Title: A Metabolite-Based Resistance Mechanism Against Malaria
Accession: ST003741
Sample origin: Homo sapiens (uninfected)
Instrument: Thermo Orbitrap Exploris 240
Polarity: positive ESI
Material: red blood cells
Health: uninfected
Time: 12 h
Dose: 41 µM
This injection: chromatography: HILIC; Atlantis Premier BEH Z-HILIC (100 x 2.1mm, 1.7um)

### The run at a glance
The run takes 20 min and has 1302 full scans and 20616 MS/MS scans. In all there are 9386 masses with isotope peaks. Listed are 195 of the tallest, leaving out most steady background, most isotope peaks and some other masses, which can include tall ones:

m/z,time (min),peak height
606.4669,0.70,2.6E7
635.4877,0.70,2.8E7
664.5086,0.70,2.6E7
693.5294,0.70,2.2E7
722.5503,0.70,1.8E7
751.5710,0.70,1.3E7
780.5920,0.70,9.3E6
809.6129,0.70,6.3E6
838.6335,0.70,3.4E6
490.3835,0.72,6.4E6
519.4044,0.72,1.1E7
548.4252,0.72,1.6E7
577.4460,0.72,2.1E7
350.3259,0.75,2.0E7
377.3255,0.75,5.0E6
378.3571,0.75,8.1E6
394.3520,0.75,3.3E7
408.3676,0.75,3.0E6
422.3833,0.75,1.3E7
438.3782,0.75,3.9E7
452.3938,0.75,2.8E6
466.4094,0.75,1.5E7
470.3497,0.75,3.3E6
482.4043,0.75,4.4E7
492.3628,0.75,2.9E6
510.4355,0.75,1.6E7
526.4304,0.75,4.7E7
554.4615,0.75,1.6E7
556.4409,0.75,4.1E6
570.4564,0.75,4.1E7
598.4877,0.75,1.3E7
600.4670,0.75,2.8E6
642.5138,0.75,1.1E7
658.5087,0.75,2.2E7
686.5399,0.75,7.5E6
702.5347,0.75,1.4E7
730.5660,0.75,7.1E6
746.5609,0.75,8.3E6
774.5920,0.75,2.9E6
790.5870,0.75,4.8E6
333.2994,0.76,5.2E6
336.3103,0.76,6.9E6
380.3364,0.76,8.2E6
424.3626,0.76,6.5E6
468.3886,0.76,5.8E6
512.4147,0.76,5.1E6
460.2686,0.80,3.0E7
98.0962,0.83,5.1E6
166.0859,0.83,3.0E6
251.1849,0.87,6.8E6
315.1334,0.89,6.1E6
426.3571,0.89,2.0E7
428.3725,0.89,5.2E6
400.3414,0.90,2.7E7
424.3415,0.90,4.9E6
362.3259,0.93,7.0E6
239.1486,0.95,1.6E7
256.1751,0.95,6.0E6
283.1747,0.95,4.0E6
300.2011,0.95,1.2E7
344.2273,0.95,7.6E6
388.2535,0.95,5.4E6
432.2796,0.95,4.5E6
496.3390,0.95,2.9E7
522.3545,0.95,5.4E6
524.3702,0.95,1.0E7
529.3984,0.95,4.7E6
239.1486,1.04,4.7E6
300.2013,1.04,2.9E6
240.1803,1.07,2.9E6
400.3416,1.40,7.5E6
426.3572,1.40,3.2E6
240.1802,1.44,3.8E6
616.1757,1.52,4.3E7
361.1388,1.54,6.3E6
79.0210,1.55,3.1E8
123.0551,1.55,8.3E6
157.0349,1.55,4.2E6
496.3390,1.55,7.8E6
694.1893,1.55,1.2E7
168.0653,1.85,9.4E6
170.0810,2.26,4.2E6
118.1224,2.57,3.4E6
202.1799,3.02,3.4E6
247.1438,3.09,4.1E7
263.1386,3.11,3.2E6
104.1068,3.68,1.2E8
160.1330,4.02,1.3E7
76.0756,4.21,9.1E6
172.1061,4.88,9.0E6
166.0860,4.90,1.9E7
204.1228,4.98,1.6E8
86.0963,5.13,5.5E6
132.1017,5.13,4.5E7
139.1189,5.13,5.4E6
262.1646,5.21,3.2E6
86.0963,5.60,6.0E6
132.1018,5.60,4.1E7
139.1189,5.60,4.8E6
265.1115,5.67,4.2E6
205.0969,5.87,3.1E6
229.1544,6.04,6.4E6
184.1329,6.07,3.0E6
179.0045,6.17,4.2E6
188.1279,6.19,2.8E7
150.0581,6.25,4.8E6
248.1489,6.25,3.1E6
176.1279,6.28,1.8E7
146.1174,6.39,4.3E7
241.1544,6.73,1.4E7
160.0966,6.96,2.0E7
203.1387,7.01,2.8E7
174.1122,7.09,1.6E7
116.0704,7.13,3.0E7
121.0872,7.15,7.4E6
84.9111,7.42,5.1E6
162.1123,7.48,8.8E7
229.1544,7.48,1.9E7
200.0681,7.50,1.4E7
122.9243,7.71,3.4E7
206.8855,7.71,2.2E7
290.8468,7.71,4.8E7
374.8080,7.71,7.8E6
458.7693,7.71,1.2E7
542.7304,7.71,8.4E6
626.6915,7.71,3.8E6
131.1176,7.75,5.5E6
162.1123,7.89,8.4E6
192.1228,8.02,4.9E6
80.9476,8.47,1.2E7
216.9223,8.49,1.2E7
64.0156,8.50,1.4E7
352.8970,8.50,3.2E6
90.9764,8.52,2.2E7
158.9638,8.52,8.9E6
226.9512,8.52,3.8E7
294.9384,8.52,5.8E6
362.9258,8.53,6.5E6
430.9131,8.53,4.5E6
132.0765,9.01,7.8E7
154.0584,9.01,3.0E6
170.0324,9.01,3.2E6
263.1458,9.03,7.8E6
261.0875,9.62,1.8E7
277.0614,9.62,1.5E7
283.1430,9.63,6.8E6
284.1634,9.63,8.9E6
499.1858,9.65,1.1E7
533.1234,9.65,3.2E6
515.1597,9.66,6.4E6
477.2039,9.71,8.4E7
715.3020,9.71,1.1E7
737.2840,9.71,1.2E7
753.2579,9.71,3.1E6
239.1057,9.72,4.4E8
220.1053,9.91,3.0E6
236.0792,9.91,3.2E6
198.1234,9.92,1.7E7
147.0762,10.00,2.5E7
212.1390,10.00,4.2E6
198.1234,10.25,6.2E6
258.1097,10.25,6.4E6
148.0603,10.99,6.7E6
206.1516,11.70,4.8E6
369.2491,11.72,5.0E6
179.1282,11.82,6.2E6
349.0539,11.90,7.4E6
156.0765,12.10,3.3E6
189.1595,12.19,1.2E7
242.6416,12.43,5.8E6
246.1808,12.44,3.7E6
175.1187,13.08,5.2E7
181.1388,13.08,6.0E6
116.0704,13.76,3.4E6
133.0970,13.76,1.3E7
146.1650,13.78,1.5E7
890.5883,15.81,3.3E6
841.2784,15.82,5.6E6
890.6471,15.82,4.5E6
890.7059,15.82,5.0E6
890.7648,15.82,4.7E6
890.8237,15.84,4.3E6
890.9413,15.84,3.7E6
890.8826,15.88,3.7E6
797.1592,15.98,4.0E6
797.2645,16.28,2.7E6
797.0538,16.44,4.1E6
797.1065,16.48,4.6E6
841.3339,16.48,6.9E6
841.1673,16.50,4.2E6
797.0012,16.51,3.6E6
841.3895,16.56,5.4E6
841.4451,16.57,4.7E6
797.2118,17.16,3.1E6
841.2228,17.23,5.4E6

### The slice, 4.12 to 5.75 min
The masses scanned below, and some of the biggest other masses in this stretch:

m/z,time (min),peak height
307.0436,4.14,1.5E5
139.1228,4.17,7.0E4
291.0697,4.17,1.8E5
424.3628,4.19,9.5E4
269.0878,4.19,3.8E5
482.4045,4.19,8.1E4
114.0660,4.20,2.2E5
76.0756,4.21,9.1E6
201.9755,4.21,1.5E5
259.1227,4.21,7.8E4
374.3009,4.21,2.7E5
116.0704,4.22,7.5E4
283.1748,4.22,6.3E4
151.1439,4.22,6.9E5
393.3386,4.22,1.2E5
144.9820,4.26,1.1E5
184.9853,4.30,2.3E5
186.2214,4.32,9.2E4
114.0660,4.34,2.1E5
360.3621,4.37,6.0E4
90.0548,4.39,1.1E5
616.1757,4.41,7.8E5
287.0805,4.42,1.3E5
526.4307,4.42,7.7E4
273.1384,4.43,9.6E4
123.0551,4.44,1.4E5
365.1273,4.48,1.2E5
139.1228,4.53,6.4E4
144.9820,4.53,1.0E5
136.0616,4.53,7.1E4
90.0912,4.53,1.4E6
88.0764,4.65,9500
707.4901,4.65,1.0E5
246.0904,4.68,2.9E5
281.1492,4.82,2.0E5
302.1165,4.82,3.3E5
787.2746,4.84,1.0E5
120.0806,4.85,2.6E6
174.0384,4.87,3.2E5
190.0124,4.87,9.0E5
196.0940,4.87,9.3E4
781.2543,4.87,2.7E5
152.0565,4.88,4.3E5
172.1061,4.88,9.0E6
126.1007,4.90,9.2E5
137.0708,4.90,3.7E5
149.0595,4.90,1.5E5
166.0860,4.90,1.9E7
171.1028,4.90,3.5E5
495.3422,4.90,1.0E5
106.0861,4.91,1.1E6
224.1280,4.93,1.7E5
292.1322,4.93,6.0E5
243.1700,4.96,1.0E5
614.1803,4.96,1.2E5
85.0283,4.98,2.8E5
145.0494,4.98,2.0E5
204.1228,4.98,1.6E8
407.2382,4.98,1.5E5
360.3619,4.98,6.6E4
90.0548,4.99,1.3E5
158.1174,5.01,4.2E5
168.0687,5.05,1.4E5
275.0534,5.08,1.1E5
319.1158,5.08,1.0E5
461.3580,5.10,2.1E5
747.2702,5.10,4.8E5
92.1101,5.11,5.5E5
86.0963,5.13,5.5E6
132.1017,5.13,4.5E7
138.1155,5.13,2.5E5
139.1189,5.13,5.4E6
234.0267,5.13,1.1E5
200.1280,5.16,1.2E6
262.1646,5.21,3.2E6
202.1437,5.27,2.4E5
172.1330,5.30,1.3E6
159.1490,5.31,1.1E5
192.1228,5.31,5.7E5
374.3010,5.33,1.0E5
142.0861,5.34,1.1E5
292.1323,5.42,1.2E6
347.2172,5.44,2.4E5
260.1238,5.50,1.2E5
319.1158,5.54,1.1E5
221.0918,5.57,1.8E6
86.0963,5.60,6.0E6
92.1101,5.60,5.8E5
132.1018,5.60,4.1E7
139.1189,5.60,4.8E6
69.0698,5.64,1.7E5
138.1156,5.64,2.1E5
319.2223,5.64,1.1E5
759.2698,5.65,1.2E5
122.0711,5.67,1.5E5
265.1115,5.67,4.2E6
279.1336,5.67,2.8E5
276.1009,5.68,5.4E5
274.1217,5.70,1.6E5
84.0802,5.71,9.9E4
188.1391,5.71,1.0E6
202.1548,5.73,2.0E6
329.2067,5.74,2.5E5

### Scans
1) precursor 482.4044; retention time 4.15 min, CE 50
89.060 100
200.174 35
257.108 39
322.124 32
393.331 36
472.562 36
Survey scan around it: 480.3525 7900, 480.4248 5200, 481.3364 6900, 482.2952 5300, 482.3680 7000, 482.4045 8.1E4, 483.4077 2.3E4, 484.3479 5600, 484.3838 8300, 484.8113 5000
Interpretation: Tentative composition C25H56NO7+. This scan alone may not settle the call. Much of the strong signal is not assigned to this ion.

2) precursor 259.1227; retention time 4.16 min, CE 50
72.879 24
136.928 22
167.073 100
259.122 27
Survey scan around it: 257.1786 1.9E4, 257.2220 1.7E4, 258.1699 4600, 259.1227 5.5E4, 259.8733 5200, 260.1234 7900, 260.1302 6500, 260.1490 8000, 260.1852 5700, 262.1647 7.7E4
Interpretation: Tentative composition C18H15N2+. This scan alone may not settle the call. Confidence 0.85.
Peak formulas, by exact mass: m/z 259.122 C18H15N2+ precursor; m/z 167.073 C12H9N+•

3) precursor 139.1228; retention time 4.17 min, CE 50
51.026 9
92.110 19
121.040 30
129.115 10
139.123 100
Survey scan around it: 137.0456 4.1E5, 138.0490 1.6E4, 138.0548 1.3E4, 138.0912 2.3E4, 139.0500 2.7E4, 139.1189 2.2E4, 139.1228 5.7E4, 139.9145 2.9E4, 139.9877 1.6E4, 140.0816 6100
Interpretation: Ion formula C8H15N2+; adduct and structure open. This scan alone may not settle the call.

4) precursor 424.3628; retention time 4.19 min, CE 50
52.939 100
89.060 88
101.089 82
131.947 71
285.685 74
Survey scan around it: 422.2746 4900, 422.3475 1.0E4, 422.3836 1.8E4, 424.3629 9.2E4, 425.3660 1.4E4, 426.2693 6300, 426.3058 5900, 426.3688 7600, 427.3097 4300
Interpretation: Tentative composition C22H50NO6+. This scan alone may not settle the call. Much of the strong signal is not assigned to this ion.

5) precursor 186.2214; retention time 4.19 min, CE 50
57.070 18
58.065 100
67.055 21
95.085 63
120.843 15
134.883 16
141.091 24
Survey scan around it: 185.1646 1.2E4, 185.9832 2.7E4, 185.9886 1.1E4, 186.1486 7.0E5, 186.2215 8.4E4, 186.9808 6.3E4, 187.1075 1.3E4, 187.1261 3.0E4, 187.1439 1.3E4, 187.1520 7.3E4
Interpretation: Ion formula C12H28N+; adduct and structure open. The spectrum may be mixed.

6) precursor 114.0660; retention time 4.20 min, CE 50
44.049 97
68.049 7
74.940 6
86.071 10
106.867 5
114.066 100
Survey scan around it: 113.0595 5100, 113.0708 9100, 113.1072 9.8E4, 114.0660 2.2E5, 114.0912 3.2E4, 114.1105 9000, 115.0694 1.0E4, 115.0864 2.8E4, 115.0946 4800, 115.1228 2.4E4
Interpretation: [M+H]+ of C4H7N3O, probably Creatinine, CN1CC(=O)NC1=N. Confidence 0.85.
Peak formulas, by exact mass: m/z 114.066 C4H8N3O+ precursor; m/z 86.071 C3H8N3+ (CO lost); m/z 44.049 C2H6N+ (C2H2N2O lost)
Chance of each structure for C4H7N3O [M+H]+: Creatinine, CN1CC(=O)NC1=N (85%); not listed (15%)

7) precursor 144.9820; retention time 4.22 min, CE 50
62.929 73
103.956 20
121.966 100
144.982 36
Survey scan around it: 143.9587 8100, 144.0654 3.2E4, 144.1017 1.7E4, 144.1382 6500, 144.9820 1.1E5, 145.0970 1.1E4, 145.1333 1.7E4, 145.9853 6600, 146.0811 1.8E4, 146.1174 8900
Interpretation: Reads as inorganic or metal-containing ion. This scan alone may not settle the call. Confidence 0.78.

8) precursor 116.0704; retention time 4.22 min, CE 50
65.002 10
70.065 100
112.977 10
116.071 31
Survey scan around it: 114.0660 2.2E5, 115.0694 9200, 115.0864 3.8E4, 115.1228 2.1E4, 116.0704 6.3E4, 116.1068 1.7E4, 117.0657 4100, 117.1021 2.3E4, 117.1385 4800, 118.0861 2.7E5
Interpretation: C5H10NO2+; most likely C5H9NO2 as [M+H]+. No structure assigned. Confidence 0.85. Likely class: Carboxylic acids and derivatives.
Peak formulas, by exact mass: m/z 116.071 C5H10NO2+ precursor; m/z 70.065 C4H8N+ (CH2O2 lost)
Chance of each structure for C5H9NO2 [M+H]+: Proline, O=C(O)C1CCCN1 (37%); not listed (63%)

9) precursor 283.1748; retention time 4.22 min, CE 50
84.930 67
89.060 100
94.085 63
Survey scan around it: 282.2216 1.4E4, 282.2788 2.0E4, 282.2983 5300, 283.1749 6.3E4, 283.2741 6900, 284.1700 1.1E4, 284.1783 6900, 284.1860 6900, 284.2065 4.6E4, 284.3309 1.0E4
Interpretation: Tentative composition C12H27O7+.

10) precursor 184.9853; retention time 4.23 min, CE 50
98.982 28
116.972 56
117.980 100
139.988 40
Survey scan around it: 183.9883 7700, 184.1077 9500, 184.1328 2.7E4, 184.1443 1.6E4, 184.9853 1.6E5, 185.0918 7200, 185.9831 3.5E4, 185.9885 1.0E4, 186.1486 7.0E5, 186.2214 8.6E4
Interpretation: Reads as inorganic or metal-containing ion. Confidence 0.65.

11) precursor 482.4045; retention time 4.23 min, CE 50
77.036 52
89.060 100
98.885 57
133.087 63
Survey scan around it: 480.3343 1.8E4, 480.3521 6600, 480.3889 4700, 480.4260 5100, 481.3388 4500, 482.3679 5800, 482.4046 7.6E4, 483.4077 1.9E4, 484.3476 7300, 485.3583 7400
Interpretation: C25H56NO7+; most likely C25H52O7 as [M+NH4]+. No structure assigned. This scan alone may not settle the call. Confidence 0.83.
Chance of each structure for C25H52O7 [M+NH4]+: CCCCCCCCCCCCCOCCOCCOCCOCCOCCOCCO (23%); CC(C)CCCCCCCCCCOCCOCCOCCOCCOCCOCCO (4%); not listed (73%)

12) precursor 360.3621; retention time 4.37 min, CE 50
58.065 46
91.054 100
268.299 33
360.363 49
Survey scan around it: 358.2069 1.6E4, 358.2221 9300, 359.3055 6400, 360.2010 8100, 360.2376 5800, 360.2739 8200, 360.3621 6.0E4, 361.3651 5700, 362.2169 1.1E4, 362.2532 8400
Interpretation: Tentatively Cetalkonium, CCCCCCCCCCCCCCCC[N+](C)(C)Cc1ccccc1 or a related isomer (C25H46N, [M]+). Confidence 0.56. Likely class: Benzene and substituted derivatives.
Peak formulas, by exact mass: m/z 360.363 C25H46N+ precursor; m/z 268.299 C18H38N+ (C7H8 lost); m/z 91.054 C7H7+; m/z 58.065 C3H8N+

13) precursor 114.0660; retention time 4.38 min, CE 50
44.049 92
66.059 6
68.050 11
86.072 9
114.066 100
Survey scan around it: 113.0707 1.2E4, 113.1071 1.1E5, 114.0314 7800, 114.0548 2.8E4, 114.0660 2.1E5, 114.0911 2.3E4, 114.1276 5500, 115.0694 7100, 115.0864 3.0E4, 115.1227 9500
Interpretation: [M+H]+ of C4H7N3O, probably Creatinine, CN1CC(=O)NC1=N. Confidence 0.85.
Peak formulas, by exact mass: m/z 114.066 C4H8N3O+ precursor; m/z 86.072 C3H8N3+ (CO lost); m/z 44.049 C2H6N+ (C2H2N2O lost)
Chance of each structure for C4H7N3O [M+H]+: Creatinine, CN1CC(=O)NC1=N (85%); not listed (15%)

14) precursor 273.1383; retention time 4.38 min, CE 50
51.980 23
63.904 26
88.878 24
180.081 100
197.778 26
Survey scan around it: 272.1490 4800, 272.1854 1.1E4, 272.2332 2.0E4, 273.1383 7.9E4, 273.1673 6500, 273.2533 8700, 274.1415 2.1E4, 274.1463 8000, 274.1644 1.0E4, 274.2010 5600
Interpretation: Ion formula C19H17N2+; adduct and structure open. This scan alone may not settle the call. Confidence 0.94.
Peak formulas, by exact mass: m/z 180.081 C13H10N+ (C6H7N lost)
Chance of each structure for C19H16N2 [M+H]+: N,N'-diphenylbenzenecarboximidamide, c1ccc(N=C(Nc2ccccc2)c2ccccc2)cc1 (29%); N-(benzhydrylideneamino)aniline, c1ccc(NN=C(c2ccccc2)c2ccccc2)cc1 (4%); 1,3-diphenyl-2H-benzimidazole, c1ccc(N2CN(c3ccccc3)c3ccccc32)cc1 (3%); not listed (64%)

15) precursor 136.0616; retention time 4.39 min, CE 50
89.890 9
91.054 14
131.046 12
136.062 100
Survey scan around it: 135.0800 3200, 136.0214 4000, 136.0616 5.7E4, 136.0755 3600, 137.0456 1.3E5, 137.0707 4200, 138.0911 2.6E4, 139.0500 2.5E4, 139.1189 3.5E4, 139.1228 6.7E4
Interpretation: Tentative composition C5H6N5+.

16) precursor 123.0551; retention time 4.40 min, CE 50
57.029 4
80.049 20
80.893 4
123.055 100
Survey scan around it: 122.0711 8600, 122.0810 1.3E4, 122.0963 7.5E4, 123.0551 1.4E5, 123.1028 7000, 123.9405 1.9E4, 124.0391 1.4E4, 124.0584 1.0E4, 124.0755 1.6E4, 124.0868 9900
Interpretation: C6H7N2O+; most likely C6H6N2O as [M+H]+. No structure assigned. Confidence 0.84.
Peak formulas, by exact mass: m/z 123.055 C6H7N2O+ precursor; m/z 80.049 C5H6N+ (HNCO lost)
Chance of each structure for C6H6N2O [M+H]+: Nicotinamide, NC(=O)c1cccnc1 (43%); Isonicotinamide, NC(=O)c1ccncc1 (12%); 4H-pyrrolo[1,2-e][1,2,5]oxadiazine, C1=NOc2cccn2C1 (5%); not listed (40%)

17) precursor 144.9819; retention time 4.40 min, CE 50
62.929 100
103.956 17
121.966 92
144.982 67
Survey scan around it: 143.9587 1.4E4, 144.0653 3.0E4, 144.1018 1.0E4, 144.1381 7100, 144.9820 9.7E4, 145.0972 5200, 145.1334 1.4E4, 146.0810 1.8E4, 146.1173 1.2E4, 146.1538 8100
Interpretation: Reads as inorganic or metal-containing ion. Confidence 0.80.

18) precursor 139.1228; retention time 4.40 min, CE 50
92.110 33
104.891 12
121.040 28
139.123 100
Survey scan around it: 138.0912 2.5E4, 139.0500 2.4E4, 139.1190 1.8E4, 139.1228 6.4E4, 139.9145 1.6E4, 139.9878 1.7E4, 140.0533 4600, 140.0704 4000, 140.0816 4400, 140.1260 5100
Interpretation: Ion formula C8H15N2+; adduct and structure open. This scan alone may not settle the call.

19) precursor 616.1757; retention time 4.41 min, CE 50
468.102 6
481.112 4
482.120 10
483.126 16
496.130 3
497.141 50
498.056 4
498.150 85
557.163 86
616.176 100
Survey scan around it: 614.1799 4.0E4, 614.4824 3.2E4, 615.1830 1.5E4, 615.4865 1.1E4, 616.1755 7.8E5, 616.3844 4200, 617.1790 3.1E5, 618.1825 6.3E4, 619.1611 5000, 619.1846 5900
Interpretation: Ranked ion formulas (unconfirmed): C28H30N3O13+ 0.08.

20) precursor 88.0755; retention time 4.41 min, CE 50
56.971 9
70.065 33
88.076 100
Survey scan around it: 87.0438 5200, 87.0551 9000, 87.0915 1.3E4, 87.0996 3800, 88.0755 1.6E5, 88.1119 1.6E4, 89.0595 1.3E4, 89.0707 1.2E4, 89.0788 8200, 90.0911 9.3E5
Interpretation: C4H10NO+; most likely C4H9NO as [M+H]+. No structure assigned. This scan alone may not settle the call. Confidence 0.80.
Peak formulas, by exact mass: m/z 88.076 C4H10NO+ precursor; m/z 70.065 C4H8N+ (H2O lost)
Chance of each structure for C4H9NO [M+H]+: 2-(1-Aziridinyl)ethanol, OCCN1CC1 (29%); not listed (71%)

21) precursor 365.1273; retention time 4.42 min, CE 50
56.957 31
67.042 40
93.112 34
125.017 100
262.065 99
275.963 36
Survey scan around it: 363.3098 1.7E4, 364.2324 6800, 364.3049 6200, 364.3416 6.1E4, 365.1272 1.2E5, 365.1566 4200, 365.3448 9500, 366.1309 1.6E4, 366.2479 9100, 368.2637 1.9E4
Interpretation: C16H21N4O4S+; most likely C16H20N4O4S as [M+H]+. No structure assigned. This scan alone may not settle the call. Confidence 0.82.
Peak formulas, by exact mass: m/z 262.065 C12H12N3O2S+; m/z 125.017 C5H5N2S+
Chance of each structure for C16H20N4O4S [M+H]+: Hydroxytorasemide, CC(C)NC(=O)NS(=O)(=O)c1cnccc1Nc1cccc(CO)c1 (22%); 4'-hydroxy torasemide, Cc1cc(Nc2ccncc2S(=O)(=O)NC(=O)NC(C)C)ccc1O (15%); not listed (63%)

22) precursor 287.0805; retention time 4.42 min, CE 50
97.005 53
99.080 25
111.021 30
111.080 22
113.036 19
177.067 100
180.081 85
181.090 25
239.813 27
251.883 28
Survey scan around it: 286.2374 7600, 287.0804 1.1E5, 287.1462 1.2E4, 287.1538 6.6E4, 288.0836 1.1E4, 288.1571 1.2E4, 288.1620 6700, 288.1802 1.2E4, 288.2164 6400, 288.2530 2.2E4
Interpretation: Tentative composition C9H21O6P2+. Confidence 0.70.
Peak formulas, by exact mass: m/z 177.067 C7H14O3P+; m/z 113.036 C2H10O3P+; m/z 111.080 C7H11O+; m/z 111.021 C2H8O3P+; m/z 99.080 C6H11O+; m/z 97.005 CH6O3P+
Chance of each structure for C9H20O6P2 [M+H]+: CCC1(COP(C)(=O)OC)COP(C)(=O)OC1 (36%); not listed (64%)

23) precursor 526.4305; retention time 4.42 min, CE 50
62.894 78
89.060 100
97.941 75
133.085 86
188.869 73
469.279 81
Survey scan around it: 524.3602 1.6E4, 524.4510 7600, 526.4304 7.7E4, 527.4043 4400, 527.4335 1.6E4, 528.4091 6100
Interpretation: Tentative composition C27H60NO8+. Much of the strong signal is not assigned to this ion.

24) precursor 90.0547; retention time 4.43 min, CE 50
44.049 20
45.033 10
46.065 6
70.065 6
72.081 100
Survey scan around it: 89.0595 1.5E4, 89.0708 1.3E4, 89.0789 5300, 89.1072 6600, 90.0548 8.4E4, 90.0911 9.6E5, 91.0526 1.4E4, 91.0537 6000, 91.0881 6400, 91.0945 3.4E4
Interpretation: C3H8NO2+; most likely C3H7NO2 as [M+H]+. No structure assigned. The spectrum may be mixed.

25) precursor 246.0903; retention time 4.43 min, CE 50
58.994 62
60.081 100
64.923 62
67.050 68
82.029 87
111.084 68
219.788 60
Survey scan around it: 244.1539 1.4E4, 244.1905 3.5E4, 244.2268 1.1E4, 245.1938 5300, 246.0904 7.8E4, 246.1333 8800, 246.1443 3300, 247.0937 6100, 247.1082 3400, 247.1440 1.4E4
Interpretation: Ion formula C9H16N3O3S+; adduct and structure open. This scan alone may not settle the call.

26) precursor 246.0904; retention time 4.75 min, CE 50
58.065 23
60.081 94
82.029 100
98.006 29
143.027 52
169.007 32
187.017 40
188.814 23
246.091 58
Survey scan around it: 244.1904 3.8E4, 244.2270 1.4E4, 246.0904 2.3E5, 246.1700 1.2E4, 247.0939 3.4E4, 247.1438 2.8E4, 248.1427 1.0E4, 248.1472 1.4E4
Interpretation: Ion formula C9H16N3O3S+; adduct and structure open. Confidence 0.99. Likely class: Carboxylic acids and derivatives.
Peak formulas, by exact mass: m/z 246.091 C9H16N3O3S+ precursor; m/z 187.017 C6H7N2O3S+ (C3H9N lost); m/z 169.007 C6H5N2O2S+; m/z 143.027 C5H7N2OS+; m/z 98.006 C4H4NS+; m/z 82.029 C4H4NO+; m/z 60.081 C3H10N+; m/z 58.065 C3H8N+
Chance of each structure for C9H15N3O3S [M+H]+: C[N+](C)(C)C(CC1NC(=S)NC1=O)C(=O)[O-] (in silico) (8%); C[N+](C)(C)C(C(=O)[O-])C(O)c1c[nH]c(=S)[nH]1 (6%); not listed (86%)

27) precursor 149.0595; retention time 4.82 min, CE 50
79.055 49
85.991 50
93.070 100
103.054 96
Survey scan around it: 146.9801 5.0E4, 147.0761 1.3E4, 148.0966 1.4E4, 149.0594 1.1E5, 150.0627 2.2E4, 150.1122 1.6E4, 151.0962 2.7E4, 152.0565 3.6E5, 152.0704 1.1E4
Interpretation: C9H9O2+; most likely C9H8O2 as [M+H]+. No structure assigned. Confidence 0.90.
Peak formulas, by exact mass: m/z 103.054 C8H7+ (CH2O2 lost); m/z 93.070 C7H9+ (C2O2 lost); m/z 79.055 C6H7+ (C3H2O2 lost)
Chance of each structure: methyltetrahydrophthalic anhydride, CC12CC=CCC1C(=O)OC2=O as [M+H-H2O]+ (7%); 3-methylidene-3a,7a-dihydro-2-benzofuran-1-one, C=C1OC(=O)C2C=CC=CC12 as [M+H]+ (3%); 3,3a-dihydrocyclohepta[b]furan-2-one, O=C1CC2C=CC=CC=C2O1 as [M+H]+ (3%); not listed (87%)

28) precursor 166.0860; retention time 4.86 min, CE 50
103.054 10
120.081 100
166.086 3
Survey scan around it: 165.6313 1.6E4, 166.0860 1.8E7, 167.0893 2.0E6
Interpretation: [M+H]+, C9H11NO2, c1ccccc1CC(N)C(=O)O, Phenylalanine [level 2]. Class: Organic acids and derivatives > Carboxylic acids and derivatives.
Peak formulas, by exact mass: m/z 166.086 C9H12NO2+ precursor; m/z 120.081 C8H10N+ (CH2O2 lost); m/z 103.054 C8H7+ (CH5NO2 lost)

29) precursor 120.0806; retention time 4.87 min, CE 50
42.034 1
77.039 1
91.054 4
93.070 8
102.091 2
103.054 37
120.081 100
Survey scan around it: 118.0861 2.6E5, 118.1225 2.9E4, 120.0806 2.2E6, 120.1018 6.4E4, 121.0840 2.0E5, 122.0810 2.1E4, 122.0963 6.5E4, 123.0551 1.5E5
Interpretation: Elutes with scan 28, whose fragments include this mass, so it may be a piece broken off in the ion source. Without that clue: Ion formula C8H10N+; adduct and structure open. May be an in-source fragment. Confidence 1.00.
Peak formulas, by exact mass: m/z 120.081 C8H10N+ precursor; m/z 103.054 C8H7+ (NH3 lost); m/z 93.070 C7H9+ (HCN lost); m/z 91.054 C7H7+ (CH3N lost)

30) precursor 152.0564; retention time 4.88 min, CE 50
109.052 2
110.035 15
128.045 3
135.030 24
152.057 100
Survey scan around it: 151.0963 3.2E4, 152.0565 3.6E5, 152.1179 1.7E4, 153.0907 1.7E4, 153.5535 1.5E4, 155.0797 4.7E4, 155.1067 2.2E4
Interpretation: Ion formula C5H6N5O+; adduct and structure open. Confidence 1.00. Likely class: Imidazopyrimidines.
Peak formulas, by exact mass: m/z 152.057 C5H6N5O+ precursor; m/z 135.030 C5H3N4O+ (NH3 lost); m/z 110.035 C4H4N3O+ (CH2N2 lost); m/z 109.052 C4H5N4+ (HNCO lost)

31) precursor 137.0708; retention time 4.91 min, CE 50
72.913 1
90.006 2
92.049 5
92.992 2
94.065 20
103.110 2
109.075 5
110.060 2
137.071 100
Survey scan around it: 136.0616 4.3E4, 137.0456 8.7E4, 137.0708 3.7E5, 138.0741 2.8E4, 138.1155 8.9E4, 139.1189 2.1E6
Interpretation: Ion formula C7H9N2O+; adduct and structure open. Confidence 1.00.
Peak formulas, by exact mass: m/z 137.071 C7H9N2O+ precursor; m/z 110.060 C6H8NO+ (HCN lost); m/z 94.065 C6H8N+ (HNCO lost); m/z 92.049 C6H6N+ (CH3NO lost)

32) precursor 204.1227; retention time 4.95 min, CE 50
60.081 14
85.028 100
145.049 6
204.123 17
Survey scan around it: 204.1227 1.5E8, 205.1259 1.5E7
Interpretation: Ion formula C9H18NO4+; adduct and structure open. Confidence 1.00. Likely class: Carboxylic acids and derivatives.
Peak formulas, by exact mass: m/z 204.123 C9H18NO4+ precursor; m/z 145.049 C6H9O4+ (C3H9N lost); m/z 85.028 C4H5O2+; m/z 60.081 C3H10N+

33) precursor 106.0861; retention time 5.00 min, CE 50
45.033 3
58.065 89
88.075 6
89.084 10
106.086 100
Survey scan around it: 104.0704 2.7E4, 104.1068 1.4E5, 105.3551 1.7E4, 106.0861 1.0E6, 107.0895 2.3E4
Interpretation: C4H12NO2+; most likely C4H11NO2 as [M+H]+. No structure assigned. Confidence 0.92.
Peak formulas, by exact mass: m/z 106.086 C4H12NO2+ precursor; m/z 88.075 C4H10NO+ (H2O lost); m/z 58.065 C3H8N+ (CH4O2 lost)
Chance of each structure for C4H11NO2 [M+H]+: 2-hydroxy-N,N-dimethylethanamine oxide, C[N+](C)([O-])CCO (49%); not listed (51%)

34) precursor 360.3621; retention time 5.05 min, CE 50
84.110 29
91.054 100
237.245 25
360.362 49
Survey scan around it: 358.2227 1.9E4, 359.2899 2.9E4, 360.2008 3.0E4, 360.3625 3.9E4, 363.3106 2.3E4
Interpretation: Ion formula C25H46N+; adduct and structure open. Confidence 0.95. Likely class: Benzene and substituted derivatives.
Peak formulas, by exact mass: m/z 360.362 C25H46N+ precursor; m/z 91.054 C7H7+

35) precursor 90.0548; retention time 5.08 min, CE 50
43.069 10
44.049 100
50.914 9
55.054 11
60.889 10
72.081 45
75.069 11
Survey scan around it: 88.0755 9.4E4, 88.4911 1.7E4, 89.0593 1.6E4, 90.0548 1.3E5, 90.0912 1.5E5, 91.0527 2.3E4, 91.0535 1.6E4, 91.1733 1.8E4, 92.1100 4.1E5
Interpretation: C3H8NO2+; most likely C3H7NO2 as [M+H]+. No structure assigned. Confidence 0.95.
Peak formulas, by exact mass: m/z 44.049 C2H6N+ (CH2O2 lost)
Chance of each structure for C3H7NO2 [M+H]+: Sarcosine, CNCC(=O)O (20%); not listed (80%)

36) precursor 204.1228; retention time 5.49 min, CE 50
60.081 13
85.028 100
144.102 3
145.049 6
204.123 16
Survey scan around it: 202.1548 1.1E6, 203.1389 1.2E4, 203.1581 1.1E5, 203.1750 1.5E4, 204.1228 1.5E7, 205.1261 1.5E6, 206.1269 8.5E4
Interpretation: Ion formula C9H18NO4+; adduct and structure open. Confidence 1.00. Likely class: Carboxylic acids and derivatives.
Peak formulas, by exact mass: m/z 204.123 C9H18NO4+ precursor; m/z 145.049 C6H9O4+ (C3H9N lost); m/z 85.028 C4H5O2+; m/z 60.081 C3H10N+

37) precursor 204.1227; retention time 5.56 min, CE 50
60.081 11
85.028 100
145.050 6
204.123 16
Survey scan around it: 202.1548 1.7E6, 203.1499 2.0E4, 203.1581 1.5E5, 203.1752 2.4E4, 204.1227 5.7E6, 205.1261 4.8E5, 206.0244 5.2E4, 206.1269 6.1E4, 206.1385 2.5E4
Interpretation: Ion formula C9H18NO4+; adduct and structure open. Confidence 1.00. Likely class: Carboxylic acids and derivatives.
Peak formulas, by exact mass: m/z 204.123 C9H18NO4+ precursor; m/z 145.050 C6H9O4+ (C3H9N lost); m/z 85.028 C4H5O2+; m/z 60.081 C3H10N+

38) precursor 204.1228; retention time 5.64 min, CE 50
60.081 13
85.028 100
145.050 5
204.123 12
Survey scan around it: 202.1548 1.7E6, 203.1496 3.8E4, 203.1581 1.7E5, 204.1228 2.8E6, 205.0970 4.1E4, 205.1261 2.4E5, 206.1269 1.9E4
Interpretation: C9H17NO4, seen as [M+H]+. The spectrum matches Acetylcarnitine, CC(=O)OC(CC(=O)[O-])C[N+](C)(C)C (MSI level 2). Lipid shorthand: CAR 2:0.
Peak formulas, by exact mass: m/z 204.123 C9H18NO4+ precursor; m/z 145.050 C6H9O4+ (C3H9N lost); m/z 85.028 C4H5O2+ acylcarnitine marker; m/z 60.081 C3H10N+ protonated trimethylamine

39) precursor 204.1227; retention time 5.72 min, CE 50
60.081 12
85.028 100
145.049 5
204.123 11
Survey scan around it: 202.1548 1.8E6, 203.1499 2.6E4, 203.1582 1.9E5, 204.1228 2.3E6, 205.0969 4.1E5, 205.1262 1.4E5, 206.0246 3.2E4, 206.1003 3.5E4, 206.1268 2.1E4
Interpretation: Acetylcarnitine, C9H17NO4, [M+H]+, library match (level 2). SMILES CC(=O)OC(CC(=O)[O-])C[N+](C)(C)C Shorthand CAR 2:0. Compound class: Lipids and lipid-like molecules > Fatty Acyls.
Peak formulas, by exact mass: m/z 204.123 C9H18NO4+ precursor; m/z 145.049 C6H9O4+ (C3H9N lost); m/z 85.028 C4H5O2+ acylcarnitine marker; m/z 60.081 C3H10N+ protonated trimethylamine

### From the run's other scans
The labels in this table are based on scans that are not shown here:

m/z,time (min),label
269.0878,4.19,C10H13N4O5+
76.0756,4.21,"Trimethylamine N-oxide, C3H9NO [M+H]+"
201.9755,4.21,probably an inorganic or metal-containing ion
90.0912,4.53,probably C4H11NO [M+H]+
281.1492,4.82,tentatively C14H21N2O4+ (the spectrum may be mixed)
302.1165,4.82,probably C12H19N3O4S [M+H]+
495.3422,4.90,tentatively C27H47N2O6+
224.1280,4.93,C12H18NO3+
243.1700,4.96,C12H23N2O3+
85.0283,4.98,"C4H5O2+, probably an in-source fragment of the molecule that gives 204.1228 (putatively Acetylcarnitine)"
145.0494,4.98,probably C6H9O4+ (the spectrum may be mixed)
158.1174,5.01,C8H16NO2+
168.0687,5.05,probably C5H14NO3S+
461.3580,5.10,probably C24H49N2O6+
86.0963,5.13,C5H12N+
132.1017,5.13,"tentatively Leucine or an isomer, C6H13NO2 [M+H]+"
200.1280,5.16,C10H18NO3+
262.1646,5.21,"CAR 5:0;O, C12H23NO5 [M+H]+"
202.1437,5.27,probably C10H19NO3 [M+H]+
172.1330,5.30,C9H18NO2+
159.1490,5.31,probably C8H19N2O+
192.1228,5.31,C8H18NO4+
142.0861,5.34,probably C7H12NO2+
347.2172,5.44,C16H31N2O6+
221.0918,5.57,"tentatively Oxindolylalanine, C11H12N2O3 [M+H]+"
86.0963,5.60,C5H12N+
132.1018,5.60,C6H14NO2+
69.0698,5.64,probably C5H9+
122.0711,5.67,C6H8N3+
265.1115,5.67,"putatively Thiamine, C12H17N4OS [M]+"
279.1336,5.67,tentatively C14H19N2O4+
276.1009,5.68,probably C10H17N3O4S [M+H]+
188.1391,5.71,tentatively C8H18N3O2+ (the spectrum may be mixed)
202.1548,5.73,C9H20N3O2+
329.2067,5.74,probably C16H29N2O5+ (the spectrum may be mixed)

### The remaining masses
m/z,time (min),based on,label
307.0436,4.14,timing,probably [M+K]+ of the molecule that gives 269.0878 (C10H12N4O5)
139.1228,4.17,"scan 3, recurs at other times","probably C8H15N2+ (perhaps background, or a peak's tail)"
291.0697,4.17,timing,probably [M+Na]+ of the molecule that gives 269.0878 (C10H12N4O5)
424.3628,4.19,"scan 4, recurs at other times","tentatively C22H50NO6+ (the spectrum may be mixed) (perhaps background, or a peak's tail)"
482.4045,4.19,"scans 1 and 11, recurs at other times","probably C25H52O7 [M+NH4]+ (perhaps background, or a peak's tail)"
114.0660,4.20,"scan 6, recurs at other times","likely Creatinine, C4H7N3O [M+H]+ (perhaps background, or a peak's tail)"
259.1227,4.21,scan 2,tentatively C18H15N2+
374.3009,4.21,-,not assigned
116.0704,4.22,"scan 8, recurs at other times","probably C5H9NO2 [M+H]+ (perhaps background, or a peak's tail)"
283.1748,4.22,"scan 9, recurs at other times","tentatively C12H27O7+ (perhaps background, or a peak's tail)"
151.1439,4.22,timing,probably [2M+H]+ of the molecule that gives 76.0756 (Trimethylamine N-oxide)
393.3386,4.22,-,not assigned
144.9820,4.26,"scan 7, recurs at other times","probably an inorganic or metal-containing ion (perhaps background, or a peak's tail)"
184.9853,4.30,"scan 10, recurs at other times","probably an inorganic or metal-containing ion (perhaps background, or a peak's tail)"
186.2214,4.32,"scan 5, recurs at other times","probably C12H28N+ (the spectrum may be mixed) (perhaps background, or a peak's tail)"
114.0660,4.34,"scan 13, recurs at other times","likely Creatinine, C4H7N3O [M+H]+ (perhaps background, or a peak's tail)"
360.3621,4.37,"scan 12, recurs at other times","tentatively Cetalkonium or an isomer, C25H46N [M]+, usually a lab contaminant (perhaps background, or a peak's tail)"
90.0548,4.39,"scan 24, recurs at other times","probably C3H7NO2 [M+H]+ (the spectrum may be mixed) (perhaps background, or a peak's tail)"
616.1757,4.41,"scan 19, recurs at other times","not assigned (perhaps background, or a peak's tail)"
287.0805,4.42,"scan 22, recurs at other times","tentatively C9H21O6P2+ (perhaps background, or a peak's tail)"
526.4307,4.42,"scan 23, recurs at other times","tentatively C27H60NO8+ (the spectrum may be mixed) (perhaps background, or a peak's tail)"
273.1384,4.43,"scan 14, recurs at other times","probably C19H17N2+ (perhaps background, or a peak's tail)"
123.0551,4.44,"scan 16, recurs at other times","probably C6H6N2O [M+H]+ (perhaps background, or a peak's tail)"
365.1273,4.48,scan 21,probably C16H20N4O4S [M+H]+
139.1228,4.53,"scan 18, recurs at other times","probably C8H15N2+ (perhaps background, or a peak's tail)"
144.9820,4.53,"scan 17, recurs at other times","probably an inorganic or metal-containing ion (perhaps background, or a peak's tail)"
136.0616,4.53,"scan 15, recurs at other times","tentatively C5H6N5+ (perhaps background, or a peak's tail)"
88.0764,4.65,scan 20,probably C4H9NO [M+H]+
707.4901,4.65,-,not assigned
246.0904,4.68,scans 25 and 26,probably C9H16N3O3S+
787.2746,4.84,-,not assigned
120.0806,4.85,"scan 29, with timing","C8H10N+, probably an in-source fragment of the molecule that gives 166.0860 (putatively Phenylalanine)"
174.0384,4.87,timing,probably [M+Na]+ of the molecule that gives 152.0565 (C5H5N5O)
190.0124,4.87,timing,probably [M+K]+ of the molecule that gives 152.0565 (C5H5N5O)
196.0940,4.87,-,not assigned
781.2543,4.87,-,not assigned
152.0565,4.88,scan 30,"C5H6N5O+, which with 174.0384 and 190.0124 fits [M+H]+ of C5H5N5O"
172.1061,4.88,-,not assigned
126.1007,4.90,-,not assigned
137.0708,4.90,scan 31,C7H9N2O+
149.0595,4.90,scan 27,probably C9H8O2 [M+H]+
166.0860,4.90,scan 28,"putatively Phenylalanine, C9H11NO2 [M+H]+"
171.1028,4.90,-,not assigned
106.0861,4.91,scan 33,probably C4H11NO2 [M+H]+
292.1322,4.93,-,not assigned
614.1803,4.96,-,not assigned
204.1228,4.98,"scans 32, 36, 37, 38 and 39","putatively Acetylcarnitine, C9H17NO4 [M+H]+"
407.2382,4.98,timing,probably [2M+H]+ of the molecule that gives 204.1228 (putatively Acetylcarnitine)
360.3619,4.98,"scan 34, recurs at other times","C25H46N+ (perhaps background, or a peak's tail)"
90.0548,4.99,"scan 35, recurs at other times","probably C3H7NO2 [M+H]+ (perhaps background, or a peak's tail)"
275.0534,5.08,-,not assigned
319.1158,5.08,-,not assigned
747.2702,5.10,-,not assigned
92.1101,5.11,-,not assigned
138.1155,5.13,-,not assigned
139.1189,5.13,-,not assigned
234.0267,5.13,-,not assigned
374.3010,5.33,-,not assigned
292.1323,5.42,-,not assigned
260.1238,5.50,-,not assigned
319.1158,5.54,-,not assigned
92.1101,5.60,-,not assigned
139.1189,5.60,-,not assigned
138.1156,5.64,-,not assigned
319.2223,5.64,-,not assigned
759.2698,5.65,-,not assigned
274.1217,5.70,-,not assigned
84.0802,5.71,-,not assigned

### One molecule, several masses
- At 4.19 min, 3 masses probably come from one molecule, C10H12N4O5: 269.0878 [M+H]+, 291.0697 [M+Na]+ and 307.0436 [M+K]+.
- At 4.21 min, 2 masses probably come from one molecule, Trimethylamine N-oxide (C3H9NO): 76.0756 [M+H]+ and 151.1439 [2M+H]+.
- At 4.88 min, 3 masses probably come from one molecule, C5H5N5O: 152.0565 [M+H]+, 174.0384 [M+Na]+ and 190.0124 [M+K]+.
- At 4.90 min, 2 masses probably come from one molecule, putatively Phenylalanine (C9H11NO2): 166.0860 [M+H]+ and 120.0806 fragment.
- At 4.98 min, 3 masses probably come from one molecule, putatively Acetylcarnitine (C9H17NO4): 204.1228 [M+H]+, 407.2382 [2M+H]+ and 85.0283 fragment.